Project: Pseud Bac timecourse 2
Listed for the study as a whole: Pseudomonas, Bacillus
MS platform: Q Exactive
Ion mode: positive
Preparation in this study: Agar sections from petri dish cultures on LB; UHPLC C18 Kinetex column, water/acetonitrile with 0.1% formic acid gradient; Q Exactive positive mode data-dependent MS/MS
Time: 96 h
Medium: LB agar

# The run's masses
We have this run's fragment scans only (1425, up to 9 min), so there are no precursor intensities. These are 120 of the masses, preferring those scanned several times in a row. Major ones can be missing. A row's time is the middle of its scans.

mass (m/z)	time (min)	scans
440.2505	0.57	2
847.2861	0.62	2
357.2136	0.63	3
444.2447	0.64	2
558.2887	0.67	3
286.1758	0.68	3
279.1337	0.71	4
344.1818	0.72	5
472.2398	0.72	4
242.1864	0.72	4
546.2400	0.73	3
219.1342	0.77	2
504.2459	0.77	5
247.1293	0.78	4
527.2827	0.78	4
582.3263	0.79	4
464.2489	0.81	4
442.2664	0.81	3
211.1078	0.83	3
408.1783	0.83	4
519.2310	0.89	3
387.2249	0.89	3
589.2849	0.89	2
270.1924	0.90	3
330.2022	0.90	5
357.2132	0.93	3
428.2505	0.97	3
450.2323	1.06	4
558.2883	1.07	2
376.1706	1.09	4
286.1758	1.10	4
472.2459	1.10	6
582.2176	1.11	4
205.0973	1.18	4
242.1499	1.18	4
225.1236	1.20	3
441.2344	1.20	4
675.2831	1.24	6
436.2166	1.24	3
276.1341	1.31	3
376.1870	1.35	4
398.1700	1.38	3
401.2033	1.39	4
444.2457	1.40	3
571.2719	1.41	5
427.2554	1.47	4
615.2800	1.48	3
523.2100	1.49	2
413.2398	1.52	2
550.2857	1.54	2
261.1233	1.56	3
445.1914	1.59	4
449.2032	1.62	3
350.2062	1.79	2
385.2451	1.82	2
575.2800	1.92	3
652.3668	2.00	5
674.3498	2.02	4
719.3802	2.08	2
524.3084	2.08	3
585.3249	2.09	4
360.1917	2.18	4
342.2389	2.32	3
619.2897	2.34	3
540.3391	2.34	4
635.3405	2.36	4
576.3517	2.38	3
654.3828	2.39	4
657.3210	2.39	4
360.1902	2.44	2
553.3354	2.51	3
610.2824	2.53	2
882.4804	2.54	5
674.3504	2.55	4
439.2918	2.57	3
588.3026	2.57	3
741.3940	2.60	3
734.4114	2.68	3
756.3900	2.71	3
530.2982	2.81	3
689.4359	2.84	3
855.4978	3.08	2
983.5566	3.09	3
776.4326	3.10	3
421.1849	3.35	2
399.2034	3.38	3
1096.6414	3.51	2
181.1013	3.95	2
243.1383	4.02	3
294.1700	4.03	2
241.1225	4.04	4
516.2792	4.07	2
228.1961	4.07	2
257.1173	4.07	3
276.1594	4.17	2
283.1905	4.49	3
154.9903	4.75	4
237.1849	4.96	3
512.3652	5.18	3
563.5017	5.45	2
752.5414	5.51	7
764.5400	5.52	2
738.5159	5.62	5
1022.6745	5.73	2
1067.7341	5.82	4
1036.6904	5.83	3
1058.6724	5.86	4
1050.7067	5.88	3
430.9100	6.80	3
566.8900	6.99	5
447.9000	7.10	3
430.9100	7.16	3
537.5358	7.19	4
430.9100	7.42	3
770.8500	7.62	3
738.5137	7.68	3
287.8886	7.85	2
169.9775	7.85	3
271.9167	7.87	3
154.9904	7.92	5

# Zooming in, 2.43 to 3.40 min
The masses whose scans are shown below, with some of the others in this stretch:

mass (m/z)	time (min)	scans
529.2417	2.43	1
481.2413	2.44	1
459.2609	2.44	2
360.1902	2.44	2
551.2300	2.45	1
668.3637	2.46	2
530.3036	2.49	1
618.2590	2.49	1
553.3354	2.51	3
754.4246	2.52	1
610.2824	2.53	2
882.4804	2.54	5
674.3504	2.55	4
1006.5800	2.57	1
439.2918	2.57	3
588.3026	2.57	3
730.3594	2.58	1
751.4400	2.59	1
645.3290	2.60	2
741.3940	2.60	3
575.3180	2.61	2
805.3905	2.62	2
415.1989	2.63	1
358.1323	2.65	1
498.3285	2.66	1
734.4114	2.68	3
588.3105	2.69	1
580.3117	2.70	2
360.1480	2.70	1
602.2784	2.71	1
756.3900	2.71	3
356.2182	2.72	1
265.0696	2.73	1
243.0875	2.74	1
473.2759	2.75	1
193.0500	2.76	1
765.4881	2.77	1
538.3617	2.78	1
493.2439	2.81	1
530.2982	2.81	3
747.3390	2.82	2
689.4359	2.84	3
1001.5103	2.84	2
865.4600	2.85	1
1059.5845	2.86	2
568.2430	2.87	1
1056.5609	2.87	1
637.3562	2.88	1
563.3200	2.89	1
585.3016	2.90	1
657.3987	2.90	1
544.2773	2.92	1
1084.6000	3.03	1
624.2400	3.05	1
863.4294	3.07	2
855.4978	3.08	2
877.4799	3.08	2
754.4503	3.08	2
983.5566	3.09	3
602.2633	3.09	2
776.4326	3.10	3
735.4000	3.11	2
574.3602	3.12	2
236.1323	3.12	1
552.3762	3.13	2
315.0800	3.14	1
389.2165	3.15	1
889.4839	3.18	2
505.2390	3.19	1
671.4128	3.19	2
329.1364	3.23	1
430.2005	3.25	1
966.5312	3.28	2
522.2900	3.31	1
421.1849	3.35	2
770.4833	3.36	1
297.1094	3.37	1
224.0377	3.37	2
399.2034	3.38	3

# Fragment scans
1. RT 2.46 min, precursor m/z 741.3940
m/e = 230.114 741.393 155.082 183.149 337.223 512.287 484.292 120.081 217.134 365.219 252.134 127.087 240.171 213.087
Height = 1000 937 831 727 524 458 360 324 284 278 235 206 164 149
Ion C36H53N8O9+, likely [M+H]+ of C36H52N8O9; structure open.
Candidates for C36H52N8O9 [M+H]+, with the chance of each: CCC(C)C(NC(=O)C1CCCN1C(=O)CNC(=O)C1CCCN1C(=O)C(N)Cc1ccccc1)C(=O)N1CCCC1C(=O)NC(CC(N)=O)C(=O)O (0.47) | other (0.53)
Annotated peaks: 120.081 C8H10N+ | 127.087 C6H11N2O+ | 155.082 C7H11N2O2+ | 183.149 C10H19N2O+ | 213.087 C9H13N2O4+ | 217.134 C13H17N2O+ | 230.114 C9H16N3O4+ | 240.171 C12H22N3O2+ | 252.134 C12H18N3O3+ | 741.393 precursor

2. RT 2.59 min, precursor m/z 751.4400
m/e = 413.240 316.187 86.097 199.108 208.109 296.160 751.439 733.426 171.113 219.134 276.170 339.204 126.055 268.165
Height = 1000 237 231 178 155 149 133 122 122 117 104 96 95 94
By mass alone: 171.113 C8H15N2O2+, 126.055 C6H8NO2+, 86.097 C5H12N+. Tentative formulas, best first: C40H59N6O8+, score 0.10.

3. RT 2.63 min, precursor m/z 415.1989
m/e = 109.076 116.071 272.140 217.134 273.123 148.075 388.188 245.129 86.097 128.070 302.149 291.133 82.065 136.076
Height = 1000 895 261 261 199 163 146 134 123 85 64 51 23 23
Ion C21H27N4O5+, likely [M+H]+ of C21H26N4O5; structure open.
Annotated peaks: 86.097 C5H12N+ | 109.076 C6H9N2+ | 116.071 C5H10NO2+ | 128.070 C6H10NO2+ | 148.075 C9H10NO+ | 217.134 C13H17N2O+ loss of C8H10N2O4 | 245.129 C14H17N2O2+ loss of C7H10N2O3 | 272.140 C15H18N3O2+ loss of C6H9NO3 | 273.123 C15H17N2O3+ loss of C6H10N2O2 | 302.149 C16H20N3O3+ loss of C5H7NO2 | 388.188 C20H26N3O5+ loss of HCN

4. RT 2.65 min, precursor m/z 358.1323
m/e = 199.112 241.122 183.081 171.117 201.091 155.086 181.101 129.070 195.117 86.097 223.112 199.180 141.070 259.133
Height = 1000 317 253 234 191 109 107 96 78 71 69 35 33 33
Tentative composition C16H24NO6S+.
Annotated peaks: 129.070 C10H9+ | 155.086 C12H11+ | 171.117 C13H15+ loss of C3H9NO6S | 181.101 C14H13+ | 183.081 C13H11O+ | 195.117 C15H15+ | 199.112 C14H15O+ | 201.091 C13H13O2+

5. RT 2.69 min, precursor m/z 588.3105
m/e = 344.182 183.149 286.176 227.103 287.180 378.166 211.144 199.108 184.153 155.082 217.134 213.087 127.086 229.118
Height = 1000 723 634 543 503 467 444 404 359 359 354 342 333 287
By mass alone: 155.082 C7H11N2O2+, 127.086 C6H11N2O+. Tentative formulas, best first: C31H46N3O6S+, score 0.28.

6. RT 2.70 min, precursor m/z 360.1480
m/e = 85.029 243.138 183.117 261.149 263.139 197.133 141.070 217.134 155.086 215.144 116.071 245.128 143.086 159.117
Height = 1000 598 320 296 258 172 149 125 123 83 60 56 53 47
By mass alone: 155.086 C12H11+, 143.086 C11H11+, 141.070 C11H9+, 116.071 C5H10NO2+, 85.029 C4H5O2+.

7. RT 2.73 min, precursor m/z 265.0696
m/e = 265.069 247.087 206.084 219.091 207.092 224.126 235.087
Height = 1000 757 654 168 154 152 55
The ion is C12H10N4NaO2+. Another ion of the same compound would help confirm this.

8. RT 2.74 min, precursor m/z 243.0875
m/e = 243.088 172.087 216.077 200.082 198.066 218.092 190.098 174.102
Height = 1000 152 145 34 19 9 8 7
Level 2: lumichrome | C12H10N4O2 | [M+H]+ | Cc1cc2nc3nc(O)nc(O)c3nc2cc1C.
Annotated peaks: 172.087 C10H10N3+ loss of C2HNO2 | 198.066 C11H8N3O+ loss of CH3NO | 200.082 C11H10N3O+ loss of HNCO | 216.077 C11H10N3O2+ loss of HCN | 243.088 precursor

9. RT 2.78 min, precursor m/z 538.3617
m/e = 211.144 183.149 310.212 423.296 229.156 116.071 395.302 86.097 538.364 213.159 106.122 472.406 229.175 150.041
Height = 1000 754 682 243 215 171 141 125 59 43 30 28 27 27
By mass alone: 116.071 C5H10NO2+, 86.097 C5H12N+.

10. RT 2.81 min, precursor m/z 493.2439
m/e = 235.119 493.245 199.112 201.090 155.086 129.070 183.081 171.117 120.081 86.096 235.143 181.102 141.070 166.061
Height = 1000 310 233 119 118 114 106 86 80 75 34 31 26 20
Tentative composition C27H33N4O5+.
Annotated peaks: 86.096 C5H12N+ | 120.081 C8H10N+ | 129.070 C10H9+ | 155.086 C12H11+ | 171.117 C13H15+ | 183.081 C13H11O+ | 199.112 C14H15O+ | 201.090 C13H13O2+ | 235.119 C11H15N4O2+ | 493.245 precursor

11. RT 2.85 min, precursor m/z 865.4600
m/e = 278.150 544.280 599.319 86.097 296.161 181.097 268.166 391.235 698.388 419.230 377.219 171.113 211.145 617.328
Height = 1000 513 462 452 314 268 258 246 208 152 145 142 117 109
By mass alone: 171.113 C8H15N2O2+, 86.097 C5H12N+.

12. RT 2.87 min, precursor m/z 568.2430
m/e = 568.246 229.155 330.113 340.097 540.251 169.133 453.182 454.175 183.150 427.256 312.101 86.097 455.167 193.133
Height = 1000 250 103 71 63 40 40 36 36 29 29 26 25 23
By mass alone: 169.133 C9H17N2O+, 86.097 C5H12N+.

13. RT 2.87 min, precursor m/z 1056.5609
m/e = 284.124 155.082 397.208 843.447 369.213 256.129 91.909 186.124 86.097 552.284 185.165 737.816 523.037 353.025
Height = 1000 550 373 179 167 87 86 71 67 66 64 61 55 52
By mass alone: 155.082 C7H11N2O2+, 86.097 C5H12N+.

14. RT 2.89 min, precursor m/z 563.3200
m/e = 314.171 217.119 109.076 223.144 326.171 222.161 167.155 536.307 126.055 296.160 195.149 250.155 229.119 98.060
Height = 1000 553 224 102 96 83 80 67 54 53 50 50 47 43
By mass alone: 167.155 C10H19N2+, 126.055 C6H8NO2+, 109.076 C6H9N2+.

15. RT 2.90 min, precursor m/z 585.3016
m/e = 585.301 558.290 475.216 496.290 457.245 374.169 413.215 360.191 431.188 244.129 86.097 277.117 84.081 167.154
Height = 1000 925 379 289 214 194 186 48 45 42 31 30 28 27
Tentative composition C29H41N6O7+. Another ion of the same compound would help confirm this.

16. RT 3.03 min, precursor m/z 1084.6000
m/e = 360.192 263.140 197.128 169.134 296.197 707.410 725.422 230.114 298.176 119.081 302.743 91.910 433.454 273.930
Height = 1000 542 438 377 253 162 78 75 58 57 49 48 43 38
Tentatively CC(C)C(NC(=O)C(NC(=O)C1CCCN1C(=O)C(NC(=O)C(CCC(N)=O)NC(=O)C(N)C(C)O)C(C)O)C(C)C)C(=O)NC(C(=O)N1CCCC1C(=O)N1CCCC1C(=O)NC(Cc1ccccc1)C(=O)O)C(C)C or a related isomer (C52H81N11O14, [M+H]+). Class: Carboxylic acids and derivatives.
Candidates for C52H81N11O14 [M+H]+, with the chance of each: CC(C)C(NC(=O)C(NC(=O)C1CCCN1C(=O)C(NC(=O)C(CCC(N)=O)NC(=O)C(N)C(C)O)C(C)O)C(C)C)C(=O)NC(C(=O)N1CCCC1C(=O)N1CCCC1C(=O)NC(Cc1ccccc1)C(=O)O)C(C)C (0.35) | other (0.65)
Annotated peaks: 119.081 C4H11N2O2+ | 169.134 C9H17N2O+ | 197.128 C10H17N2O2+ | 230.114 C9H16N3O4+ | 263.140 C14H19N2O3+ | 296.197 C15H26N3O3+ | 298.176 C14H24N3O4+

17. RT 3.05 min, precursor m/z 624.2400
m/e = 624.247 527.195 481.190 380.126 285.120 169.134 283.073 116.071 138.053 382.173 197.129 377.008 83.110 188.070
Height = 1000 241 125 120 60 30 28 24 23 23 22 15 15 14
By mass alone: 169.134 C9H17N2O+, 116.071 C5H10NO2+.

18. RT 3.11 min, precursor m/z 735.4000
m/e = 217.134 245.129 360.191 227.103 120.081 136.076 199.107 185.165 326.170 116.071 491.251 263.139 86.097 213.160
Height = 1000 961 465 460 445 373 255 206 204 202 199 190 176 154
By mass alone: 136.076 C8H10NO+, 120.081 C8H10N+, 116.071 C5H10NO2+, 86.097 C5H12N+.

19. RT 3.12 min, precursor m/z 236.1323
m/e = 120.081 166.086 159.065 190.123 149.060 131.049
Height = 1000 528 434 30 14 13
No confident match or formula.

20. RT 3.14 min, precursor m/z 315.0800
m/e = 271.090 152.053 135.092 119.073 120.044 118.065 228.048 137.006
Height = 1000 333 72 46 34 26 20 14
Tentative composition C16H15N2O3S+.
Annotated peaks: 135.092 C8H11N2+ loss of C8H4O3S | 152.053 C8H10NS+ loss of C8H5NO3 | 271.090 C15H15N2OS+ loss of CO2

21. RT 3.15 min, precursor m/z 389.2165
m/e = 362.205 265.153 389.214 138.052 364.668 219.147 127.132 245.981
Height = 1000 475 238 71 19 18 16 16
Tentative composition C18H30N4NaO4+.
Annotated peaks: 138.052 C5H9NNaO2+ | 265.153 C12H22N2NaO3+ loss of C6H8N2O | 362.205 C17H29N3NaO4+ loss of HCN | 389.214 precursor

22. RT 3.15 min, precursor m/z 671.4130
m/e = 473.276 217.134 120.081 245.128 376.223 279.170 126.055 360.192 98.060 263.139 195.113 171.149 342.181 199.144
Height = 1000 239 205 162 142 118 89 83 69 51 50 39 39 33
Tentatively CC(C)CC(NC(=O)C(Cc1ccccc1)NC(=O)C1CCCN1C(=O)C1CCCN1C(=O)C(NC(=O)C(N)C(C)C)C(C)C)C(=O)O or a related isomer (C35H54N6O7, [M+H]+). Class: Polypeptides.
Annotated peaks: 98.060 C5H8NO+ | 120.081 C8H10N+ | 126.055 C6H8NO2+ | 195.113 C10H15N2O2+ | 217.134 C13H17N2O+ | 245.128 C14H17N2O2+ | 263.139 C14H19N2O3+ | 279.170 C15H23N2O3+ | 360.192 C19H26N3O4+ | 376.223 C20H30N3O4+ | 473.276 C25H37N4O5+ loss of C10H18N2O2

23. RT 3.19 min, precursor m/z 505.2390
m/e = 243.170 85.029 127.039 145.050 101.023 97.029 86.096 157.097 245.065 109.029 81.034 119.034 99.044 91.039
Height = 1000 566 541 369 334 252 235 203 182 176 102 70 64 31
Tentatively CC(C)CC1NC(=O)C(CC(C)C)N(OC2OC(COC(=O)CCC(=O)O)C(O)C(O)C2O)C1=O or a related isomer (C22H36N2O11, [M+H]+).
Candidates for C22H36N2O11 [M+H]+, with the chance of each: CC(C)CC1NC(=O)C(CC(C)C)N(OC2OC(COC(=O)CCC(=O)O)C(O)C(O)C2O)C1=O (0.21) | other (0.79)
Annotated peaks: 81.034 C5H5O+ | 85.029 C4H5O2+ | 86.096 C5H12N+ | 97.029 C5H5O2+ | 99.044 C5H7O2+ | 101.023 C4H5O3+ | 109.029 C6H5O2+ | 119.034 C4H7O4+ | 127.039 C6H7O3+ | 145.050 C6H9O4+ | 157.097 C7H13N2O2+ | 243.170 C12H23N2O3+ | 245.065 C10H13O7+

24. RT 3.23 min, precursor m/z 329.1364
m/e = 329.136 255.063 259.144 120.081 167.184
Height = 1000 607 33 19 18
Tentative composition C17H22NaO5+.
Annotated peaks: 255.063 C13H12NaO4+ loss of C4H10O | 329.136 precursor

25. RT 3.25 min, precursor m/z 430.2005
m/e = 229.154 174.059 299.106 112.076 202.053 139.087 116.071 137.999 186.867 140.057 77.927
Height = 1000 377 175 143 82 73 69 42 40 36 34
Ion C19H32N3O6S+, likely [M+H]+ of C19H31N3O6S; structure open. Class: Carboxylic acids and derivatives.
Annotated peaks: 112.076 C6H10NO+ | 116.071 C5H10NO2+ | 139.087 C7H11N2O+ | 174.059 C7H12NO2S+ | 229.154 C11H21N2O3+ | 299.106 C13H19N2O4S+ loss of C6H13NO2

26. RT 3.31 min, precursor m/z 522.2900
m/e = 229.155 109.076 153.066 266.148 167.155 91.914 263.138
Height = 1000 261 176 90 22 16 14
By mass alone: 153.066 C7H9N2O2+, 109.076 C6H9N2+.

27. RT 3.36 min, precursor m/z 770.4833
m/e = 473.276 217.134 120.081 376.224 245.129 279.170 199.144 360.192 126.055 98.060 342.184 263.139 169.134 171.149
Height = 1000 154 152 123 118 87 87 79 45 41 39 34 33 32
Ion C40H64N7O8+, likely [M+H]+ of C40H63N7O8; structure open.
Candidates for C40H63N7O8 [M+H]+, with the chance of each: CC(C)CC(NC(=O)C(Cc1ccccc1)NC(=O)C1CCCN1C(=O)C1CCCN1C(=O)C(NC(=O)C(NC(=O)C(N)C(C)C)C(C)C)C(C)C)C(=O)O (in silico) (0.14) | other (0.86)
Annotated peaks: 98.060 C5H8NO+ | 120.081 C8H10N+ | 126.055 C6H8NO2+ | 199.144 C10H19N2O2+ | 217.134 C13H17N2O+ | 245.129 C14H17N2O2+ | 279.170 C15H23N2O3+ | 473.276 C25H37N4O5+

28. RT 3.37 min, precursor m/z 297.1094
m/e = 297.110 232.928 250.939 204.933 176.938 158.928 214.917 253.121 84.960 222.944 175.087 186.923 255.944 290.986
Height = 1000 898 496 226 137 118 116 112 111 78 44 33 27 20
Likely inorganic or metal-containing ion.

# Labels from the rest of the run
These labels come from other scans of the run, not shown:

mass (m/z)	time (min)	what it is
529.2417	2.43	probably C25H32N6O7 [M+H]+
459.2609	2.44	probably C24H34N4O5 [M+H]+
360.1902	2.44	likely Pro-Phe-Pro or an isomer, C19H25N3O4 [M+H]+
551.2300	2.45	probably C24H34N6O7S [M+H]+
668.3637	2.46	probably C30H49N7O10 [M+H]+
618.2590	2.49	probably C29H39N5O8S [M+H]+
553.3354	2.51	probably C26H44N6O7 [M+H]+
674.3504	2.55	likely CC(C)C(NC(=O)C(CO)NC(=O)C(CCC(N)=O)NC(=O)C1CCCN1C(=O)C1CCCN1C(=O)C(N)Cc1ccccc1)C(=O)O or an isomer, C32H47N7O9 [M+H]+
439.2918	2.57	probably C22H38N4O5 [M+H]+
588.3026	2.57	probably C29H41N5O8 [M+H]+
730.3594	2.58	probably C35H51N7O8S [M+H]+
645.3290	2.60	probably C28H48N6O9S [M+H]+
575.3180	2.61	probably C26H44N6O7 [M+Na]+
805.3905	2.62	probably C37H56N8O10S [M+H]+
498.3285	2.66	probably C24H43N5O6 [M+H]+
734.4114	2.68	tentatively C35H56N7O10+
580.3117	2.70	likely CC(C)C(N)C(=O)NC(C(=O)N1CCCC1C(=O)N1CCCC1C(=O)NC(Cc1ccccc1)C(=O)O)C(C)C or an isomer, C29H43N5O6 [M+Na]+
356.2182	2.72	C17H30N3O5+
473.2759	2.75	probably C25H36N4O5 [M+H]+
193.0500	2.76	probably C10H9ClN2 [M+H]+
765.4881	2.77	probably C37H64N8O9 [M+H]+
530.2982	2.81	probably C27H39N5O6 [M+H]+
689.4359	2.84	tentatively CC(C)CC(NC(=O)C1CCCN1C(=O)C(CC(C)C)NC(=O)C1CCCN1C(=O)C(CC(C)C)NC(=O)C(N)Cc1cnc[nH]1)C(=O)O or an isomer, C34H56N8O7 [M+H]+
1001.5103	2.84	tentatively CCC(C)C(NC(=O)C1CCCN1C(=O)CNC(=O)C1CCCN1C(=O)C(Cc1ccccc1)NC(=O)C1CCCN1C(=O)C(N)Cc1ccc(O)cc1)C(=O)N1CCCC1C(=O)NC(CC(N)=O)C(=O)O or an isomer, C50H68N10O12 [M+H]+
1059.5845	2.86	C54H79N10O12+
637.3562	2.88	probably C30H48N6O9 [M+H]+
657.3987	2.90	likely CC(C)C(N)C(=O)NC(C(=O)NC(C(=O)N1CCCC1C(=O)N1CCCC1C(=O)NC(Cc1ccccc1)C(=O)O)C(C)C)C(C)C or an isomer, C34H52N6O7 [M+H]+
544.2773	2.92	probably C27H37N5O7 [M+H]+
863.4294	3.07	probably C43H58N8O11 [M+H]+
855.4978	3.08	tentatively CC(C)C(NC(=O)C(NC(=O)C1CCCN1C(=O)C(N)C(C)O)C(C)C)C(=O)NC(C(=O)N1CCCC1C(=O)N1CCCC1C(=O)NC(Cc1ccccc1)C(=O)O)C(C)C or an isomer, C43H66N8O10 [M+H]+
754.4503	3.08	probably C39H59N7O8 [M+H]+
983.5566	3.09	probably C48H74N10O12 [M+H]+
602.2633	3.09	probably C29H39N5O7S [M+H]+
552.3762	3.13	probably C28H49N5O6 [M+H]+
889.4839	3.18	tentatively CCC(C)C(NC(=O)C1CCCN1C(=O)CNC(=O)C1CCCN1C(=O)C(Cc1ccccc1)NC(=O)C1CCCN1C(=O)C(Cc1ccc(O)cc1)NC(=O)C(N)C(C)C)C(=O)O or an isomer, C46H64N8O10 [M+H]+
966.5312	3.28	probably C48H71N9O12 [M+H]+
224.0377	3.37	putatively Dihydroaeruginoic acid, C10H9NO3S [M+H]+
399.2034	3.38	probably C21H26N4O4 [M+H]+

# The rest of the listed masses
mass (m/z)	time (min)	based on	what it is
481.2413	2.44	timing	probably [M+Na]+ of the molecule that gives 459.2609 (C24H34N4O5)
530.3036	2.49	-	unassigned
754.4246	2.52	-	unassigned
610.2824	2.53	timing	probably [M+Na]+ of the molecule that gives 588.3026 (C29H41N5O8)
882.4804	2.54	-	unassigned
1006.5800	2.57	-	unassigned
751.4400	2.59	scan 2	unassigned
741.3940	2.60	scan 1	probably C36H52N8O9 [M+H]+
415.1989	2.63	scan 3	probably C21H26N4O5 [M+H]+
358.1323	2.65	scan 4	tentatively C16H24NO6S+
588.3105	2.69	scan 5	unassigned
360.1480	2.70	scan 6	unassigned
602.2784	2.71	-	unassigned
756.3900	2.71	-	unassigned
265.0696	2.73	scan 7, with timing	probably [M+Na]+ of the molecule that gives 243.0875 (putatively lumichrome)
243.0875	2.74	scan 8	putatively lumichrome, C12H10N4O2 [M+H]+
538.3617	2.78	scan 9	unassigned
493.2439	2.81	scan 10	tentatively C27H33N4O5+
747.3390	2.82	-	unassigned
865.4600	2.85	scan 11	unassigned
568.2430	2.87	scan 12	unassigned
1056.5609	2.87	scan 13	unassigned
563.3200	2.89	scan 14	unassigned
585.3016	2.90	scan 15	tentatively C29H41N6O7+
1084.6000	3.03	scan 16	tentatively CC(C)C(NC(=O)C(NC(=O)C1CCCN1C(=O)C(NC(=O)C(CCC(N)=O)NC(=O)C(N)C(C)O)C(C)O)C(C)C)C(=O)NC(C(=O)N1CCCC1C(=O)N1CCCC1C(=O)NC(Cc1ccccc1)C(=O)O)C(C)C or an isomer, C52H81N11O14 [M+H]+
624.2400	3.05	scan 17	unassigned
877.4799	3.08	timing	probably [M+Na]+ of the molecule that gives 855.4978 (C43H66N8O10)
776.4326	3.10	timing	probably [M+Na]+ of the molecule that gives 754.4503 (C39H59N7O8)
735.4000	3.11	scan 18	unassigned
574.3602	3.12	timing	probably [M+Na]+ of the molecule that gives 552.3762 (C28H49N5O6)
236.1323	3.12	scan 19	unassigned
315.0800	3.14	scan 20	tentatively C16H15N2O3S+
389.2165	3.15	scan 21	tentatively C18H30N4NaO4+
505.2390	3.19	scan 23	tentatively CC(C)CC1NC(=O)C(CC(C)C)N(OC2OC(COC(=O)CCC(=O)O)C(O)C(O)C2O)C1=O or an isomer, C22H36N2O11 [M+H]+
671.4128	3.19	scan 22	tentatively CC(C)CC(NC(=O)C(Cc1ccccc1)NC(=O)C1CCCN1C(=O)C1CCCN1C(=O)C(NC(=O)C(N)C(C)C)C(C)C)C(=O)O or an isomer, C35H54N6O7 [M+H]+
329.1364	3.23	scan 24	tentatively C17H22NaO5+
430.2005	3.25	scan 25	probably C19H31N3O6S [M+H]+
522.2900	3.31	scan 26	unassigned
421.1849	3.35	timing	probably [M+Na]+ of the molecule that gives 399.2034 (C21H26N4O4)
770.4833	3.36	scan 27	probably C40H63N7O8 [M+H]+
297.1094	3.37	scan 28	probably an inorganic or metal-containing ion

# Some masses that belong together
- At 2.44 min, 2 masses probably come from one molecule, C24H34N4O5: 459.2609 [M+H]+ and 481.2413 [M+Na]+.
- At 2.57 min, 2 masses probably come from one molecule, C29H41N5O8: 588.3026 [M+H]+ and 610.2824 [M+Na]+.
- At 2.74 min, 2 masses probably come from one molecule, putatively lumichrome (C12H10N4O2): 243.0875 [M+H]+ and 265.0696 [M+Na]+.
- At 3.08 min, 2 masses probably come from one molecule, tentatively CC(C)C(NC(=O)C(NC(=O)C1CCCN1C(=O)C(N)C(C)O)C(C)C)C(=O)NC(C(=O)N1CCCC1C(=O)N1CCCC1C(=O)NC(Cc1ccccc1)C(=O)O)C(C)C or an isomer (C43H66N8O10): 855.4978 [M+H]+ and 877.4799 [M+Na]+.
- At 3.08 min, 2 masses probably come from one molecule, C39H59N7O8: 754.4503 [M+H]+ and 776.4326 [M+Na]+.
- At 3.13 min, 2 masses probably come from one molecule, C28H49N5O6: 552.3762 [M+H]+ and 574.3602 [M+Na]+.
- At 3.38 min, 2 masses probably come from one molecule, C21H26N4O4: 399.2034 [M+H]+ and 421.1849 [M+Na]+.